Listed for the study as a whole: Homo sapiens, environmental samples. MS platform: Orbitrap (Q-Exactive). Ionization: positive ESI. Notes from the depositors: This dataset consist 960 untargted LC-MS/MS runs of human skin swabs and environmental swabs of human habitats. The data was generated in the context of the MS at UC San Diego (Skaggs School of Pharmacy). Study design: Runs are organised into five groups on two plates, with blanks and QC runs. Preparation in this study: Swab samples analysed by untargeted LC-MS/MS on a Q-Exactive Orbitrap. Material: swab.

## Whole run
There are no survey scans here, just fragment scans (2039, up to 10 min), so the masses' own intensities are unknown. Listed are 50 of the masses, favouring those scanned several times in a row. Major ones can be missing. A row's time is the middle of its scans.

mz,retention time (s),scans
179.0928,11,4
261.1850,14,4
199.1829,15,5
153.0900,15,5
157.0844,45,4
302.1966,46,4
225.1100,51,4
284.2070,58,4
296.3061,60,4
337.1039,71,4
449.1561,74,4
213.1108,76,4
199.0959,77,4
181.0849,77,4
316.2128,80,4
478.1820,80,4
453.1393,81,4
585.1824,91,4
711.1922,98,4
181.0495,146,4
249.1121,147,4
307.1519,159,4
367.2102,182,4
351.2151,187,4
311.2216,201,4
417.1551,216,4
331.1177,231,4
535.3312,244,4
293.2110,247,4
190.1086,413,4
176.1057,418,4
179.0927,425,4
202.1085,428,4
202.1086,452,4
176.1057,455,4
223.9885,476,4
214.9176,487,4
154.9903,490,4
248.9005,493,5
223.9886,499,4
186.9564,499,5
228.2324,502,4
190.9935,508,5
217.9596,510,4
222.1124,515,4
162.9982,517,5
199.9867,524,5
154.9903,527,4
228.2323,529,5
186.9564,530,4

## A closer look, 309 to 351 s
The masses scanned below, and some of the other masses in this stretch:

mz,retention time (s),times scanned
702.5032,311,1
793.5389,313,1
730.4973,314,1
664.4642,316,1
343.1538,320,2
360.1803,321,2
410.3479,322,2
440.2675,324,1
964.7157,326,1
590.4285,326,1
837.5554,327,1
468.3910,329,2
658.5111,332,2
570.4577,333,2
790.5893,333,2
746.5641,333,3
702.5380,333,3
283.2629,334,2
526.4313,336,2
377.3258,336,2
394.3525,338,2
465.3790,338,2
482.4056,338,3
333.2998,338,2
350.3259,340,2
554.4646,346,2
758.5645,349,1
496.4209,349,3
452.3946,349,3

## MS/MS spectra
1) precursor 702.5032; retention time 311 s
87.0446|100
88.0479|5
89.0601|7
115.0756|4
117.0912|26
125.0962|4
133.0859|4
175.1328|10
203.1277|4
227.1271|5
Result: Fragments with one fitting formula: 117.0912 C6H13O2+, 89.0601 C4H9O2+, 87.0446 C4H7O2+.

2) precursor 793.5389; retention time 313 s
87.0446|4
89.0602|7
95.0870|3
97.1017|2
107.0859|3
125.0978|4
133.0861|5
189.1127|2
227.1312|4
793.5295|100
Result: Fragments with one fitting formula: 133.0861 C6H13O3+, 107.0859 C8H11+, 97.1017 C7H13+, 89.0602 C4H9O2+, 87.0446 C4H7O2+.

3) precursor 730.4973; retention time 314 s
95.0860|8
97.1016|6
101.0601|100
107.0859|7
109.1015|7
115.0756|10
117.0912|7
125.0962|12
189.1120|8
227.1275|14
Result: Fragments with one fitting formula: 117.0912 C6H13O2+, 115.0756 C6H11O2+, 107.0859 C8H11+, 101.0601 C5H9O2+, 95.0860 C7H11+.

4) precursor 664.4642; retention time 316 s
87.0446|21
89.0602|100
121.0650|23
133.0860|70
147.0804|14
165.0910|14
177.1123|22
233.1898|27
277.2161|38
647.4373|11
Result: Ion C34H66NO11+, likely [M+NH4]+ of C34H62O11; structure open. Confidence 0.80.
Chance of each structure for C34H62O11 [M+NH4]+:
28% Oxtoxynol-10, CC(C)(C)CC(C)(C)c1ccc(OCCOCCOCCOCCOCCOCCOCCOCCOCCOCCO)cc1
10% CCCCCCCCc1ccc(OCCOCCOCCOCCOCCOCCOCCOCCOCCOCCO)cc1
62% other

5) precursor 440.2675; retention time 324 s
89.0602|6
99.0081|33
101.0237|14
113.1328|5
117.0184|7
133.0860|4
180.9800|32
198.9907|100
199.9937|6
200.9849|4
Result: Tentatively Docusate, CCCCC(CC)COC(=O)CC(C(=O)OCC(CC)CCCC)S(=O)(=O)O (C20H38O7S, [M+NH4]+). Confidence 0.64. Likely class: Fatty Acyls.
Chance of each structure for C20H38O7S [M+NH4]+:
64% Docusate, CCCCC(CC)COC(=O)CC(C(=O)OCC(CC)CCCC)S(=O)(=O)O
4% 1,4-di(octan-3-yloxy)-1,4-dioxobutane-2-sulfonic acid, CCCCCC(CC)OC(=O)CC(C(=O)OC(CC)CCCCC)S(=O)(=O)O
3% 1,4-dioctoxy-1,4-dioxobutane-2-sulfonic acid, CCCCCCCCOC(=O)CC(C(=O)OCCCCCCCC)S(=O)(=O)O
29% other

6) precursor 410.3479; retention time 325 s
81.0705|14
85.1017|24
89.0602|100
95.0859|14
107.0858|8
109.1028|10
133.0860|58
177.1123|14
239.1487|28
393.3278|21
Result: Fragment formulas: 239.1487 C10H23O6+, 95.0859 C7H11+, 85.1017 C6H13+, 81.0705 C6H9+. Ion C21H48NO6+, likely [M+NH4]+ of C21H44O6; structure open. Confidence 0.94. Likely class: Organooxygen compounds.
Chance of each structure for C21H44O6 [M+NH4]+:
22% 2-[2-[2-[2-(2-undecoxyethoxy)ethoxy]ethoxy]ethoxy]ethanol, CCCCCCCCCCCOCCOCCOCCOCCOCCO
13% CCCCCCCCCC(C)OCCOCCOCCOCCOCCO
65% other

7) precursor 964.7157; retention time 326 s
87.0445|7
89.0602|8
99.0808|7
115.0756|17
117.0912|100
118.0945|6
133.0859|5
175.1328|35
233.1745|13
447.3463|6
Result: Fragments: 233.1745 C12H25O4+, 175.1328 C9H19O3+, 117.0912 C6H13O2+, 115.0756 C6H11O2+. [M+NH4]+ of C48H98O17, probably CC(O)COC(C)COC(C)COC(C)COC(C)COC(C)COC(C)COC(C)COC(C)COC(C)COC(C)COC(C)COC(C)COC(C)COC(C)COC(C)CO. Confidence 0.74. Likely class: Organooxygen compounds.
Chance of each structure for C48H98O17 [M+NH4]+:
74% CC(O)COC(C)COC(C)COC(C)COC(C)COC(C)COC(C)COC(C)COC(C)COC(C)COC(C)COC(C)COC(C)COC(C)COC(C)COC(C)CO
26% other

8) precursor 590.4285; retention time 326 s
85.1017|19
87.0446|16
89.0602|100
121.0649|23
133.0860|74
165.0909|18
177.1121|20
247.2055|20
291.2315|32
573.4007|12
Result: Precursor loses NH3 to 573.4007. [M+NH4]+ of C31H56O9; a weak lead is CCCCCCCCCc1ccc(OCCOCCOCCOCCOCCOCCOCCOCCO)cc1 or something close to it. Confidence 0.52. Likely class: Phenol ethers.
Chance of each structure for C31H56O9 [M+NH4]+:
30% CCCCCCCCCc1ccc(OCCOCCOCCOCCOCCOCCOCCOCCO)cc1
20% CCCCCCC(C)(C)c1ccc(OCCOCCOCCOCCOCCOCCOCCOCCO)cc1
50% other

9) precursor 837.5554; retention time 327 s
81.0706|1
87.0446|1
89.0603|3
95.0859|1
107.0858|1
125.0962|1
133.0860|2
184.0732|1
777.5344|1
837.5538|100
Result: Precursor loses C2H4O2 to 777.5344. Fragments with one fitting formula: 133.0860 C6H13O3+, 107.0858 C8H11+, 95.0859 C7H11+, 89.0603 C4H9O2+, 87.0446 C4H7O2+.

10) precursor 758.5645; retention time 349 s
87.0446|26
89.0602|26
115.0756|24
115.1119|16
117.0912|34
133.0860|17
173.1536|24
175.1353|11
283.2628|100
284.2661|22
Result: Fragment formulas: 283.2628 C18H35O2+, 117.0912 C6H13O2+, 89.0602 C4H9O2+. Ion C38H80NO13+, likely [M+NH4]+ of C38H76O13; structure open. Confidence 0.94.
Chance of each structure for C38H76O13 [M+NH4]+:
37% CCCCCCCCCCCCCCCC(=O)OCCOCCOCCOCCOCCOCCOCCOCCOCCOCCOCCO
63% other

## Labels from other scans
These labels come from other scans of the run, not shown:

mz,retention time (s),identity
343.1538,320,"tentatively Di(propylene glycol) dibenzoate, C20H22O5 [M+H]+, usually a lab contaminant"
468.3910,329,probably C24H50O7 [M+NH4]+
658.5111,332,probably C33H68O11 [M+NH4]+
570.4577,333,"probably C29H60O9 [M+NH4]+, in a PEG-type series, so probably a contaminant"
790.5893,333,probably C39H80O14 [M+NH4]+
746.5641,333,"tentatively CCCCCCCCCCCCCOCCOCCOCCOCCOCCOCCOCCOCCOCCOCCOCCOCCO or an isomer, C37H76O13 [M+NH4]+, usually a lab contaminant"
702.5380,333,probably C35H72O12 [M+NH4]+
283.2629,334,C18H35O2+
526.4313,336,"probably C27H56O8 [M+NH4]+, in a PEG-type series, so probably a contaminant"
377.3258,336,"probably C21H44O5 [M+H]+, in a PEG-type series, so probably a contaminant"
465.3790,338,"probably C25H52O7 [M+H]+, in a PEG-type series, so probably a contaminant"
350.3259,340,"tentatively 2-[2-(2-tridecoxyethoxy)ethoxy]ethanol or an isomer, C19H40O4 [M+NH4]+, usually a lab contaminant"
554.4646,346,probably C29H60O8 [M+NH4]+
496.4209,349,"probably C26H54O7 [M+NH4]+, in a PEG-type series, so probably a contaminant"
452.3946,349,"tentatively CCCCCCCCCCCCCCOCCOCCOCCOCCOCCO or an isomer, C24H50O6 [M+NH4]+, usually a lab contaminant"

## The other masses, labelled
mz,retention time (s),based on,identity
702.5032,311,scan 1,not assigned
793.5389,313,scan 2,not assigned
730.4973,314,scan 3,not assigned
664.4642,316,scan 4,probably C34H62O11 [M+NH4]+
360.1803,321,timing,"probably [M+NH4]+ of the molecule that gives 343.1538 (tentatively Di(propylene glycol) dibenzoate), usually a lab contaminant"
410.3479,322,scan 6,probably C21H44O6 [M+NH4]+
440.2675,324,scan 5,"tentatively Docusate, C20H38O7S [M+NH4]+, usually a lab contaminant"
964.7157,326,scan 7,"likely CC(O)COC(C)COC(C)COC(C)COC(C)COC(C)COC(C)COC(C)COC(C)COC(C)COC(C)COC(C)COC(C)COC(C)COC(C)COC(C)CO, C48H98O17 [M+NH4]+, usually a lab contaminant"
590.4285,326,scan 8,"tentatively CCCCCCCCCc1ccc(OCCOCCOCCOCCOCCOCCOCCOCCO)cc1 or an isomer, C31H56O9 [M+NH4]+, usually a lab contaminant"
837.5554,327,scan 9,not assigned
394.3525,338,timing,"probably [M+NH4]+ of the molecule that gives 377.3258 (C21H44O5), in a PEG-type series, so probably a contaminant"
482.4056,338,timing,"probably [M+NH4]+ of the molecule that gives 465.3790 (C25H52O7), in a PEG-type series, so probably a contaminant"
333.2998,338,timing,"probably [M+H]+ of the molecule that gives 350.3259 (tentatively 2-[2-(2-tridecoxyethoxy)ethoxy]ethanol or an isomer), usually a lab contaminant"
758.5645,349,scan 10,probably C38H76O13 [M+NH4]+

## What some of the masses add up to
- At 320 s, 2 masses probably come from one molecule, tentatively Di(propylene glycol) dibenzoate (C20H22O5), usually a lab contaminant: 343.1538 [M+H]+ and 360.1803 [M+NH4]+.
- At 336 s, 2 masses probably come from one molecule, C21H44O5, in a PEG-type series, so probably a contaminant: 377.3258 [M+H]+ and 394.3525 [M+NH4]+.
- At 338 s, 2 masses probably come from one molecule, C25H52O7, in a PEG-type series, so probably a contaminant: 465.3790 [M+H]+ and 482.4056 [M+NH4]+.
- At 340 s, 2 masses probably come from one molecule, tentatively 2-[2-(2-tridecoxyethoxy)ethoxy]ethanol or an isomer (C19H40O4), usually a lab contaminant: 350.3259 [M+NH4]+ and 333.2998 [M+H]+.